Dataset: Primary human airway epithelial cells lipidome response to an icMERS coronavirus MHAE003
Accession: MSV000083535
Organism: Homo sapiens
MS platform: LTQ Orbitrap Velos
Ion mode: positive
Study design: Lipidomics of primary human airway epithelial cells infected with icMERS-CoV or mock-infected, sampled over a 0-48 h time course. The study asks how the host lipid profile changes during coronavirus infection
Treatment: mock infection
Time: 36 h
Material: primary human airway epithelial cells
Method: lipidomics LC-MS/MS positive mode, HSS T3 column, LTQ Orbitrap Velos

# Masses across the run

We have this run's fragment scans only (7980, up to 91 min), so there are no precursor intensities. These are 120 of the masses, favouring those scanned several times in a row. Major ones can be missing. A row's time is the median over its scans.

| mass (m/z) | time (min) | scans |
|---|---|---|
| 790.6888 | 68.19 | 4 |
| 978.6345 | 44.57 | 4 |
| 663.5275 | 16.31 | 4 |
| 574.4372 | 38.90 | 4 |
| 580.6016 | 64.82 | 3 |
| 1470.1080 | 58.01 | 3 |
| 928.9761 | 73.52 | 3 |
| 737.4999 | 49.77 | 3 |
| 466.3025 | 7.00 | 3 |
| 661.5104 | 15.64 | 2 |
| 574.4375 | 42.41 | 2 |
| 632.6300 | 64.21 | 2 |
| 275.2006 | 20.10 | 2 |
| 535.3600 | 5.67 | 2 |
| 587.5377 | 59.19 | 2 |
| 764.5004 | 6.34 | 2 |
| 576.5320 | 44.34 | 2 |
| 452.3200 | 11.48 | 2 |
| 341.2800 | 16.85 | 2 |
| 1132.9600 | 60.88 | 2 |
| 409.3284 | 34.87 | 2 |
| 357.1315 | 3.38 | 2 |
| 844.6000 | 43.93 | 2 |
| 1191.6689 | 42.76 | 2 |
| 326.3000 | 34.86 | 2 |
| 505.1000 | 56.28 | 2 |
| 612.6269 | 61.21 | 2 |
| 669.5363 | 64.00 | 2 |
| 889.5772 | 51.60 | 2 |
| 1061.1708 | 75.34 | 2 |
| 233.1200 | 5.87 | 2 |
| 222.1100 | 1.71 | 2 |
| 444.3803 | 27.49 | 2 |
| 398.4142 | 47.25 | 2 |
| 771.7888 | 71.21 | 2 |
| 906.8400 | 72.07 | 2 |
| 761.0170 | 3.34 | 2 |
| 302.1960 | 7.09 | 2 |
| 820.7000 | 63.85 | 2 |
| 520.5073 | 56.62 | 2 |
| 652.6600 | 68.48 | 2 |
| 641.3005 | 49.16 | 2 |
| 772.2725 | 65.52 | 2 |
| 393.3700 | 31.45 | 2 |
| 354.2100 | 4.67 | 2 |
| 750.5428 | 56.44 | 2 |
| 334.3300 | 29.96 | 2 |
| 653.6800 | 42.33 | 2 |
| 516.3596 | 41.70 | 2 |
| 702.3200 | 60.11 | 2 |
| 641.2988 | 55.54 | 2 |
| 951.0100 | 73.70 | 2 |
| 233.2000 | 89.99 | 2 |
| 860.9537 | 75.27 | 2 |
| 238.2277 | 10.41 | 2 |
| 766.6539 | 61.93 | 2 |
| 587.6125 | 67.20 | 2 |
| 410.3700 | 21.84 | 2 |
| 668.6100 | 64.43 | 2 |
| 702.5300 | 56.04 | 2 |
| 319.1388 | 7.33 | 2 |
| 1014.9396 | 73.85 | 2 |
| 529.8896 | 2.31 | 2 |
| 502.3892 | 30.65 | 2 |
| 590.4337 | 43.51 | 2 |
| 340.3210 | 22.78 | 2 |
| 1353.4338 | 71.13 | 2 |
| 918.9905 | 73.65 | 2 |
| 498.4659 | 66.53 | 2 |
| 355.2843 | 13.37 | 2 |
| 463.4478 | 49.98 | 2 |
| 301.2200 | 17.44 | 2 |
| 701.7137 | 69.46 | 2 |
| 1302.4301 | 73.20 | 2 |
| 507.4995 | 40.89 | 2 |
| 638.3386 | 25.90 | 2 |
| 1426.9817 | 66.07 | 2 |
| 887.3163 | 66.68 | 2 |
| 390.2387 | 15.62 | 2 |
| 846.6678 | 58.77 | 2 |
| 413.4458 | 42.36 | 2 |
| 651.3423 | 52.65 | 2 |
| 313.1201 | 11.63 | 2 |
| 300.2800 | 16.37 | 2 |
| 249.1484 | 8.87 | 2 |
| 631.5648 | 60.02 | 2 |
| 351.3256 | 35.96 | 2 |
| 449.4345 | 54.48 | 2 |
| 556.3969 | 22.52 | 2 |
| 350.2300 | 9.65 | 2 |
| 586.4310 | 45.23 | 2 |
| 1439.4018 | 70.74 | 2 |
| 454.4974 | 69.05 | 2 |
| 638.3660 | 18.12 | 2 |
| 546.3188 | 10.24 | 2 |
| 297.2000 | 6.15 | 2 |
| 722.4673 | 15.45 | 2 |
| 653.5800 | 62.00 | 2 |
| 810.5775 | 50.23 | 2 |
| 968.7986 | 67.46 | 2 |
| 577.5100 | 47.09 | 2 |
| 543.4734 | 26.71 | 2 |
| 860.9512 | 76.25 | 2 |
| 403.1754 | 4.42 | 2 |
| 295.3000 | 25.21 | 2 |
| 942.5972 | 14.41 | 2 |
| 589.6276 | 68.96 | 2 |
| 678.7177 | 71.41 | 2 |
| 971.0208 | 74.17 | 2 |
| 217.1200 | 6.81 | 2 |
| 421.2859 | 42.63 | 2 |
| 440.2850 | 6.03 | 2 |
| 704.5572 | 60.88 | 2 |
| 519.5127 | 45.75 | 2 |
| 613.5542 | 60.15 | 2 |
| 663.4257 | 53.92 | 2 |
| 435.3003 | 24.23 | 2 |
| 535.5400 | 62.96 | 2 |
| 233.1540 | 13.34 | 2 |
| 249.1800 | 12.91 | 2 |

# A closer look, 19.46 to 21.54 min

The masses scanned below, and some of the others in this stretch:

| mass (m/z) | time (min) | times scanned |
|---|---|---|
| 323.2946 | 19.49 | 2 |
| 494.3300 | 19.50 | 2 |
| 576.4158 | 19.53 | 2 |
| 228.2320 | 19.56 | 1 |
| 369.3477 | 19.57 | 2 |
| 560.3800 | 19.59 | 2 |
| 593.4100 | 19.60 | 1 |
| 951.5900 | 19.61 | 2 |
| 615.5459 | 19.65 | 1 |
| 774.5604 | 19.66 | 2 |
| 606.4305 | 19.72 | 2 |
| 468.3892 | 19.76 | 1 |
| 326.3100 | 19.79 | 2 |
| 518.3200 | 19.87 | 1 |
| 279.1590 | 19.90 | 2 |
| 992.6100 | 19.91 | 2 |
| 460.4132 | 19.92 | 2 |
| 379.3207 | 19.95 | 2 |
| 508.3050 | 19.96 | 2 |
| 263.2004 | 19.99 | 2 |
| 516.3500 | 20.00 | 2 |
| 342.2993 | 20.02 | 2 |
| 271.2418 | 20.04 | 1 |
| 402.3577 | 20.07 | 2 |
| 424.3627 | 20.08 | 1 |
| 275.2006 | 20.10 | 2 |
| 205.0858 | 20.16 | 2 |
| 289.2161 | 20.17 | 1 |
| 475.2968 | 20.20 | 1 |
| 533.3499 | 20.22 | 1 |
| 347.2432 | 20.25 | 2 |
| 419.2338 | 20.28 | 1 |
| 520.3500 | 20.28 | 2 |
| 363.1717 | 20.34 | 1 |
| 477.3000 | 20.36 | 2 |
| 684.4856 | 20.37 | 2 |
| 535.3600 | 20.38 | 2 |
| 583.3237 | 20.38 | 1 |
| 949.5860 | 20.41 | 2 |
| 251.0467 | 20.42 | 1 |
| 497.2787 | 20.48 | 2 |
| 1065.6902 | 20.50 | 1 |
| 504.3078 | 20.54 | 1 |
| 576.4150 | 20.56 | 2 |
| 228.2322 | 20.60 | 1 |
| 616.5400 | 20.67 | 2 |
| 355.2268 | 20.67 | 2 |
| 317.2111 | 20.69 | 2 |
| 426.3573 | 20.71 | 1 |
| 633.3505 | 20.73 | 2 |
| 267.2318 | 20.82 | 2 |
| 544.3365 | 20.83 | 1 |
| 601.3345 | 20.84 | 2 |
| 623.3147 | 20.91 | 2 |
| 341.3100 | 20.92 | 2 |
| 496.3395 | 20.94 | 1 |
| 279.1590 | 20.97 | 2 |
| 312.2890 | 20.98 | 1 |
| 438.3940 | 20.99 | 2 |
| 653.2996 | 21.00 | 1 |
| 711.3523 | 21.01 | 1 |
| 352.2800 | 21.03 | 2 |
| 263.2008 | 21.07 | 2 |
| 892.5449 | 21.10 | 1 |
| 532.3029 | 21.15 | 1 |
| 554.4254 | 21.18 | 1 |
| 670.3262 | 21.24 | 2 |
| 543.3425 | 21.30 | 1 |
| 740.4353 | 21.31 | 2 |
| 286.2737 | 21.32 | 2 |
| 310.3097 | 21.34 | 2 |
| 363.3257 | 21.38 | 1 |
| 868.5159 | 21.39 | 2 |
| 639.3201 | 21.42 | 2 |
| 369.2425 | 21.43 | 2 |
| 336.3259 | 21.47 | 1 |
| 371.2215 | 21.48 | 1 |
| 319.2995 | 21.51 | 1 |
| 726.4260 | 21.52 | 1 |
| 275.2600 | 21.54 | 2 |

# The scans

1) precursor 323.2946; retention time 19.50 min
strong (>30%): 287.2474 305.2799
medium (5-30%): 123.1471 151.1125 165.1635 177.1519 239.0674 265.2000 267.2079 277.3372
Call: Ion formula probably C21H39O2+.

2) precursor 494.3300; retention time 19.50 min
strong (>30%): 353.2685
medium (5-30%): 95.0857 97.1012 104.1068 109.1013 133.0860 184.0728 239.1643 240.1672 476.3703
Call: Fragments with one fitting formula: 109.1013 C8H13+, 104.1068 C5H14NO+, 97.1012 C7H13+, 95.0857 C7H11+. Ranked ion formulas (unconfirmed): C28H48NO4S+, score 0.23.

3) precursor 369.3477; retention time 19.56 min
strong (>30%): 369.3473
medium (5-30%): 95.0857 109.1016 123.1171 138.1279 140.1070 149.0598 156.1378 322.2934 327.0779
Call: Fragments with one fitting formula: 138.1279 C9H16N+, 123.1171 C9H15+, 109.1016 C8H13+, 95.0857 C7H11+. Ranked ion formulas (unconfirmed): C22H45N2O2+, score 0.26.

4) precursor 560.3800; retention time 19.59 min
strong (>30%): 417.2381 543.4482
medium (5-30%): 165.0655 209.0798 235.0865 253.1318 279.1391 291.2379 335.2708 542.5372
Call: Ion formula probably C29H54NO9+. A better scan would help confirm this. Some main peaks are unassigned, so the spectrum may be mixed.

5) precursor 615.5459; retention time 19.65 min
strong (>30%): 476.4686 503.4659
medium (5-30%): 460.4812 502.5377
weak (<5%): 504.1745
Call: Likely inorganic or metal-containing ion. A better scan would help confirm this.

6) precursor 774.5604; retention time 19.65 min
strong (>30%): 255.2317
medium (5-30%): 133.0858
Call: Tentatively CCCCCCCCCCCCCC(=O)OCCOCCOCCOCCOCCOCCOCCOCCOCCOCCOCCOCCO or a related isomer (C38H76O14, [M+NH4]+).
Peak assignments:
  255.2317 C16H31O2+
  133.0858 C6H13O3+

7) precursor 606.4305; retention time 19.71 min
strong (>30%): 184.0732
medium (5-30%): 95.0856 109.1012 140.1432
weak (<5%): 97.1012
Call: Fragments with one fitting formula: 140.1432 C9H18N+, 109.1012 C8H13+, 95.0856 C7H11+.

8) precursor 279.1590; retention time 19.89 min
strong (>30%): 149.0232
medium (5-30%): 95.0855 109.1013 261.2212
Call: Tentatively Dibutyl phthalate, CCCCOC(=O)c1ccccc1C(=O)OCCCC or a related isomer (C16H22O4, [M+H]+). Likely class: Benzene and substituted derivatives.
Peak assignments:
  149.0232 C8H5O3+
  109.1013 C8H13+
  95.0855 C7H11+

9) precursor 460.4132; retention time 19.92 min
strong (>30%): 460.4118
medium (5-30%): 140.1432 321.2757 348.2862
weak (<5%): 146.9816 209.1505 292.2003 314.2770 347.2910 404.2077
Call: Ion formula probably C30H54NO2+. A better scan would help confirm this.

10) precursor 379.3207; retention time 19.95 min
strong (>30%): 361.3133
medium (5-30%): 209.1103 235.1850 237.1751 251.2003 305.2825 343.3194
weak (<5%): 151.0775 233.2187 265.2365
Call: Ion formula probably C24H43O3+.

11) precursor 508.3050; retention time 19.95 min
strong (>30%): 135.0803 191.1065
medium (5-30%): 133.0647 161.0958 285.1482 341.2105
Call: [M+NH4]+ of C31H38O5; best candidate, uncertain: CC(C)(C)c1ccc(OCC(O)COc2ccc(C(C)(C)c3ccc(OCC4CO4)cc3)cc2)cc1.
Peak assignments:
  341.2105 C22H29O3+
  285.1482 C18H21O3+
  191.1065 C12H15O2+
  161.0958 C11H13O+
  135.0803 C9H11O+
  133.0647 C9H9O+
Candidates for C31H38O5 [M+NH4]+, with the chance of each:
  0.53 CC(C)(C)c1ccc(OCC(O)COc2ccc(C(C)(C)c3ccc(OCC4CO4)cc3)cc2)cc1
  0.03 CCC(C)c1ccc(OCC(O)COc2ccc(C(C)(C)c3ccc(OCC4CO4)cc3)cc2)cc1 (in silico)
  0.44 not listed

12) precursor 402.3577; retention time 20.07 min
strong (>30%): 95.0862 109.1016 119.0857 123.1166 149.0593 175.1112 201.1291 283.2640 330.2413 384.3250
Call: Ion formula probably C23H48NO4+. A better scan would help confirm this.
Peak assignments:
  283.2640 C18H35O2+
  175.1112 C12H15O+
  123.1166 C9H15+
  119.0857 C9H11+
  109.1016 C8H13+
  95.0862 C7H11+

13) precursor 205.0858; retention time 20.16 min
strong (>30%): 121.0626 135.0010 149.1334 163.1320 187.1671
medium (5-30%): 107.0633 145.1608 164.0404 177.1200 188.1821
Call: Composition C12H13O3+; not identified further. A better scan would help confirm this. Some main peaks are unassigned, so the spectrum may be mixed.

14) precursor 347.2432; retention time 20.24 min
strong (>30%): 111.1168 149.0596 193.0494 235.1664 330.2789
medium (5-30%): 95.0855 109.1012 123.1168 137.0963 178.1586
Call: Fragments with one fitting formula: 137.0963 C9H13O+, 123.1168 C9H15+, 111.1168 C8H15+, 109.1012 C8H13+, 95.0855 C7H11+.

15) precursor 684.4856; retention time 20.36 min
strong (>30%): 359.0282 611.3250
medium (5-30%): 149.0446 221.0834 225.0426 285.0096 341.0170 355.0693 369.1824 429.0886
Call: Likely siloxane background ion.

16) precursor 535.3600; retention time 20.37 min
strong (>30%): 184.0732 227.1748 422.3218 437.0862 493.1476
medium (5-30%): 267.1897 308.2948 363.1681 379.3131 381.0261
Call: Unknown.

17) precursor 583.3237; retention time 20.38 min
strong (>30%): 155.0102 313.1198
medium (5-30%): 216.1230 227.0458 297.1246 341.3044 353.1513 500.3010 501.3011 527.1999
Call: A weak lead: LPI 18:0, C27H53O12P, [M+H-H2O]+. A better scan would help confirm this.
Peak assignments:
  341.3044 C21H41O3+
  313.1198 C15H22O5P+
  297.1246 C15H22O4P+
  227.0458 C10H12O4P+
  155.0102 C3H8O5P+

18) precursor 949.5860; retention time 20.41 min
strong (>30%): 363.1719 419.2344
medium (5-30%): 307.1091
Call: Ion formula probably C56H87O8P2+.
Peak assignments:
  363.1719 C20H28O4P+
  307.1091 C16H20O4P+

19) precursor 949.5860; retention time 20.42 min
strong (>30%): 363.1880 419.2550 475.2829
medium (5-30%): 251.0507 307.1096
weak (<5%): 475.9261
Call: Ion formula probably C56H87O8P2+. A better scan would help confirm this.

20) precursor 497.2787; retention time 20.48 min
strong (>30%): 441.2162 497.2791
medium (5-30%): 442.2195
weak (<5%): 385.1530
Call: [M+Na]+ of C28H43O4P; best candidate, uncertain: bis(2,4-ditert-butylphenyl) hydrogen phosphate, CC(C)(C)c1ccc(OP(=O)(O)Oc2ccc(C(C)(C)C)cc2C(C)(C)C)c(C(C)(C)C)c1. Likely class: Organic phosphoric acids and derivatives. This ion alone may not settle the call.
Peak assignments:
  497.2791 precursor
  441.2162 C24H35NaO4P+
  385.1530 C20H27NaO4P+

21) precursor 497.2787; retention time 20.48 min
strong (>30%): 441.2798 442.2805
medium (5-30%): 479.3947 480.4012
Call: Likely formula C24H40N4O5S ([M+H]+, ion C24H41N4O5S+). A better scan would help confirm this.
Peak assignments:
  441.2798 C23H41N2O4S+
Candidates for C24H40N4O5S [M+H]+, with the chance of each:
  0.39 Cc1c(C)c(S(=O)(=O)NC(N)=NCCCC(N)C(=O)OC(C)(C)C)c(C)c2c1OC(C)(C)CC2
  0.03 Cc1c(C)c(S(=O)(=O)NC(N)=NCCCCNC(=O)OC(C)(C)C)c(C)c2c1OC(C)(C)CC2
  0.58 not listed

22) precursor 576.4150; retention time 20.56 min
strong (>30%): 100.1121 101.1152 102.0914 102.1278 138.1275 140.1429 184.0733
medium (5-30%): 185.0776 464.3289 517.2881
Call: Fragments with one fitting formula: 140.1429 C9H18N+, 138.1275 C9H16N+, 102.1278 C6H16N+, 100.1121 C6H14N+.

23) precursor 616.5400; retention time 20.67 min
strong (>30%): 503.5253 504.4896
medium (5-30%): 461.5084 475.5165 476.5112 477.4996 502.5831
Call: Likely inorganic or metal-containing ion.

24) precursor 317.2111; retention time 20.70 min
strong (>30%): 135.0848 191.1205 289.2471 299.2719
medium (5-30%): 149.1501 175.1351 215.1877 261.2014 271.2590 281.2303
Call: Composition C20H29O3+; not identified further. A better scan would help confirm this. Some main peaks are unassigned, so the spectrum may be mixed.

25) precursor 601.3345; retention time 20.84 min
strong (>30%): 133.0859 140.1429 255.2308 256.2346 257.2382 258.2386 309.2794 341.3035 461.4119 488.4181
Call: Ion formula probably C27H54O12P+.

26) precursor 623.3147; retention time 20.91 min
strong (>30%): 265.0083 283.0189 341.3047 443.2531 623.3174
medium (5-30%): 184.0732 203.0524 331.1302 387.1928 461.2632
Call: Probably LPI 18:0, C27H53O12P, as [M+Na]+.
Peak assignments:
  623.3174 precursor
  461.2632 C21H43NaO7P+
  443.2531 C21H41NaO6P+
  387.1928 C17H33NaO6P+
  341.3047 C21H41O3+
  283.0189 C6H13NaO9P+
  265.0083 C6H11NaO8P+
  203.0524 C6H12NaO6+

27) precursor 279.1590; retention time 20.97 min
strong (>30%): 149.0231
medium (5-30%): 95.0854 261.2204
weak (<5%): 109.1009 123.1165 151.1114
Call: Likely formula C16H22O4 ([M+H]+, ion C16H23O4+). Likely class: Benzene and substituted derivatives.
Peak assignments:
  151.1114 C10H15O+
  149.0231 C8H5O3+
  123.1165 C9H15+
  109.1009 C8H13+
  95.0854 C7H11+

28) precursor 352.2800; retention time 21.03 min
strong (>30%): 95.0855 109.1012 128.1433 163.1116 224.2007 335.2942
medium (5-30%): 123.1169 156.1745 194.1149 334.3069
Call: Fragments with one fitting formula: 156.1745 C10H22N+, 128.1433 C8H18N+, 123.1169 C9H15+, 109.1012 C8H13+, 95.0855 C7H11+.

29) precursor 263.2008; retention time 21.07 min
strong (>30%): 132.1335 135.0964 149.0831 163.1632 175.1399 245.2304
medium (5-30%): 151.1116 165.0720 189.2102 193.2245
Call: Composition C17H27O2+; not identified further. A better scan would help confirm this. Some main peaks are unassigned, so the spectrum may be mixed.

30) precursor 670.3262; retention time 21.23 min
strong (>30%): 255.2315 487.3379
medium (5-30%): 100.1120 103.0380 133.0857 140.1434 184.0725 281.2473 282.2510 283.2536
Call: Fragments with one fitting formula: 140.1434 C9H18N+, 103.0380 C4H7O3+, 100.1120 C6H14N+.

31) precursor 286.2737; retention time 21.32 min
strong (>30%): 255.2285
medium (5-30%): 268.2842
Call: Ion formula probably C17H36NO2+. Some main peaks are unassigned, so the spectrum may be mixed.

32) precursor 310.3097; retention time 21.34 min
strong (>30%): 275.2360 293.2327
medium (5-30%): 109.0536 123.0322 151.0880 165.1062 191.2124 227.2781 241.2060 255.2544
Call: Ion formula probably C20H40NO+. A better scan would help confirm this. Some main peaks are unassigned, so the spectrum may be mixed.

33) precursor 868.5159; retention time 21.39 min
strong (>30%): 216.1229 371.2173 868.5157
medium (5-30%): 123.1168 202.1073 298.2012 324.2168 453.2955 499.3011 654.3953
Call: Fragments with one fitting formula: 123.1168 C9H15+.

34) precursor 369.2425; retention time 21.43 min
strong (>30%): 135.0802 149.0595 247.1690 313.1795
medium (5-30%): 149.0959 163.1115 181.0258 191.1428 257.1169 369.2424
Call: Likely formula C24H32O3 ([M+H]+, ion C24H33O3+).
Peak assignments:
  369.2424 precursor
  313.1795 C20H25O3+
  257.1169 C16H17O3+
  247.1690 C16H23O2+
  191.1428 C13H19O+
  163.1115 C11H15O+
  149.0959 C10H13O+
  149.0595 C9H9O2+
  135.0802 C9H11O+

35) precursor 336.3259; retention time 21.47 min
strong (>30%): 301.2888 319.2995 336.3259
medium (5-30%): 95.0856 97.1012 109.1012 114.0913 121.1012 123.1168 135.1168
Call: A weak lead: FA 22:2 amide, C22H41NO, [M+H]+.
Peak assignments:
  336.3259 precursor
  319.2995 C22H39O+
  301.2888 C22H37+
  135.1168 C10H15+
  123.1168 C9H15+
  121.1012 C9H13+
  114.0913 C6H12NO+
  109.1012 C8H13+
  97.1012 C7H13+
  95.0856 C7H11+

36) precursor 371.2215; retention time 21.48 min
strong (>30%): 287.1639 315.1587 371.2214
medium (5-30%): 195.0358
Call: Ion formula probably C23H31O4+.
Peak assignments:
  371.2214 precursor
  315.1587 C19H23O4+
  287.1639 C18H23O3+

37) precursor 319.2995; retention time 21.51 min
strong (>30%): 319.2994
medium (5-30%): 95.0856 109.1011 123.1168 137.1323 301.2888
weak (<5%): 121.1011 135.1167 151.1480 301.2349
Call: Elutes with scan 35, and together they fit one molecule, C22H41NO, as [M+H]+ there and [M+H-NH3]+ here. That would make the ion C22H39O+.
Peak assignments:
  319.2994 precursor
  301.2888 C22H37+
  151.1480 C11H19+
  137.1323 C10H17+
  135.1167 C10H15+
  123.1168 C9H15+
  121.1011 C9H13+
  109.1011 C8H13+
  95.0856 C7H11+

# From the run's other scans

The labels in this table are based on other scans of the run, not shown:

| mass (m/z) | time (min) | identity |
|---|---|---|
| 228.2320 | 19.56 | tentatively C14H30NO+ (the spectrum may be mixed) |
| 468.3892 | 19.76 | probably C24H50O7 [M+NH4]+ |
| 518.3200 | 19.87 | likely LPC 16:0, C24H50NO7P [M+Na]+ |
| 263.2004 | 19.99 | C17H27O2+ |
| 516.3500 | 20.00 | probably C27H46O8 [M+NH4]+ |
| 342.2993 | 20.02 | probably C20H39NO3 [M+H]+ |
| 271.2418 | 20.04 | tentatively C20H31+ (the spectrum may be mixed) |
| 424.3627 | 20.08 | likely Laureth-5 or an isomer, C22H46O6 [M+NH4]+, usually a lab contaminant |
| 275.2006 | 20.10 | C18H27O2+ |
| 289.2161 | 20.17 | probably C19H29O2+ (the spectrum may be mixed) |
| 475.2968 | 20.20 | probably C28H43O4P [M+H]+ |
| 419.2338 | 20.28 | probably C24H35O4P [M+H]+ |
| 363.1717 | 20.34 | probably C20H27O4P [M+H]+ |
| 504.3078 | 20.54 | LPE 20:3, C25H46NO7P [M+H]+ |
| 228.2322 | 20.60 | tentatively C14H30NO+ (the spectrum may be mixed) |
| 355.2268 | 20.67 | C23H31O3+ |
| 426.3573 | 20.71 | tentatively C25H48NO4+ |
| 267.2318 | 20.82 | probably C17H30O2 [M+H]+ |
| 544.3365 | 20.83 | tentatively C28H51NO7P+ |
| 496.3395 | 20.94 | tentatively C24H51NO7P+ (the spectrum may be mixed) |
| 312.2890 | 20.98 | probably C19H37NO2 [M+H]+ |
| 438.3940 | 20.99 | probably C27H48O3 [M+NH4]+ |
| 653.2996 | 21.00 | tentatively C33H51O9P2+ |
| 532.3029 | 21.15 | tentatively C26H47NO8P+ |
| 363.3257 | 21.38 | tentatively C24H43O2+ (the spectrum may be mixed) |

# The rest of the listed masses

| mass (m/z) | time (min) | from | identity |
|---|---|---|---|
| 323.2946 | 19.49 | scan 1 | tentatively C21H39O2+ |
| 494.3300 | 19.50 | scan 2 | unlabelled |
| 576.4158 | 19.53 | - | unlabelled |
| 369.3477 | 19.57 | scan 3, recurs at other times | unlabelled (perhaps background, or a peak's tail) |
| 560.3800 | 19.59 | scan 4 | tentatively C29H54NO9+ (the spectrum may be mixed) |
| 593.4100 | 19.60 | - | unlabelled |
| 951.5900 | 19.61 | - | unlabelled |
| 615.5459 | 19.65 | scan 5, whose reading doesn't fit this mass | unlabelled |
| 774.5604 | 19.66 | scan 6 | tentatively CCCCCCCCCCCCCC(=O)OCCOCCOCCOCCOCCOCCOCCOCCOCCOCCOCCOCCO or an isomer, C38H76O14 [M+NH4]+, usually a lab contaminant |
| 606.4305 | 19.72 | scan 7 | unlabelled |
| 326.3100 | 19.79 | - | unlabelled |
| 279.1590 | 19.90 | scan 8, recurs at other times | tentatively Dibutyl phthalate or an isomer, C16H22O4 [M+H]+, usually a lab contaminant (perhaps background, or a peak's tail) |
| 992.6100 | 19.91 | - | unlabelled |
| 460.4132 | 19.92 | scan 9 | tentatively C30H54NO2+ |
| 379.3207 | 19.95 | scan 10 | tentatively C24H43O3+ |
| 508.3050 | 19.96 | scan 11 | tentatively CC(C)(C)c1ccc(OCC(O)COc2ccc(C(C)(C)c3ccc(OCC4CO4)cc3)cc2)cc1, C31H38O5 [M+NH4]+ |
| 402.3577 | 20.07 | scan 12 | tentatively C23H48NO4+ |
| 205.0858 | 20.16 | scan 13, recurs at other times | probably C12H13O3+ (the spectrum may be mixed) (perhaps background, or a peak's tail) |
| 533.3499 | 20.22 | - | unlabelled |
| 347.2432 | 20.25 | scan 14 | unlabelled |
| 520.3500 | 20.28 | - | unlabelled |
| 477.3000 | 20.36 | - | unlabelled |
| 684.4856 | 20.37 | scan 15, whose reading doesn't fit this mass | unlabelled |
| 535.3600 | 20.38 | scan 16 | unlabelled |
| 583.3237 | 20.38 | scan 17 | tentatively LPI 18:0, C27H53O12P [M+H-H2O]+ |
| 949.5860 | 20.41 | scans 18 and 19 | tentatively C56H87O8P2+ |
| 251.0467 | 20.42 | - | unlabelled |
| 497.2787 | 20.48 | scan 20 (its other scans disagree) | tentatively bis(2,4-ditert-butylphenyl) hydrogen phosphate, C28H43O4P [M+Na]+, usually a lab contaminant |
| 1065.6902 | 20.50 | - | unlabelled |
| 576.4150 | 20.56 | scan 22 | unlabelled |
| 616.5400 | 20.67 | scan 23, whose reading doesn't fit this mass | unlabelled |
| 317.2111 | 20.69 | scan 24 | probably C20H29O3+ (the spectrum may be mixed) |
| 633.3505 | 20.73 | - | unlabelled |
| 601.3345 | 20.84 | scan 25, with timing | probably [M+H]+ of the molecule that gives 623.3147 (likely LPI 18:0) |
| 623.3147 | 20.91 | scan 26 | likely LPI 18:0, C27H53O12P [M+Na]+ |
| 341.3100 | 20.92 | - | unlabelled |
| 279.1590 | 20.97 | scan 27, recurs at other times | probably C16H22O4 [M+H]+ (perhaps background, or a peak's tail) |
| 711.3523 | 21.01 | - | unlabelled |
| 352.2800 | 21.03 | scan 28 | unlabelled |
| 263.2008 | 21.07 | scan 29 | probably C17H27O2+ (the spectrum may be mixed) |
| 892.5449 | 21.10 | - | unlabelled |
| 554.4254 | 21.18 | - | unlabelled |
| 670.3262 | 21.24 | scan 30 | unlabelled |
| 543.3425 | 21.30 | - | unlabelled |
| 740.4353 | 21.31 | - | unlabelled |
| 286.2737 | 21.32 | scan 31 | tentatively C17H36NO2+ (the spectrum may be mixed) |
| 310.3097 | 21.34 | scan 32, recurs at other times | tentatively C20H40NO+ (the spectrum may be mixed) (perhaps background, or a peak's tail) |
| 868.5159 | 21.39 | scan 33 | unlabelled |
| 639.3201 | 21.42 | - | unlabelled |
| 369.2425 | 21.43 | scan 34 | probably C24H32O3 [M+H]+ |
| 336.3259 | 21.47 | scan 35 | tentatively FA 22:2 amide, C22H41NO [M+H]+, usually a lab contaminant |
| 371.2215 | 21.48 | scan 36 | tentatively C23H31O4+ |
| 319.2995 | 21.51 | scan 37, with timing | probably [M+H-NH3]+ of the molecule that gives 336.3259 (tentatively FA 22:2 amide), usually a lab contaminant |
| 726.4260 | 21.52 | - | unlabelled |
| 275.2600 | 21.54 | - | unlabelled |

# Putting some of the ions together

- At 20.91 min, 2 masses probably come from one molecule, likely LPI 18:0 (C27H53O12P): 623.3147 [M+Na]+ and 601.3345 [M+H]+.
- At 21.47 min, 2 masses probably come from one molecule, tentatively FA 22:2 amide (C22H41NO), usually a lab contaminant: 336.3259 [M+H]+ and 319.2995 [M+H-NH3]+.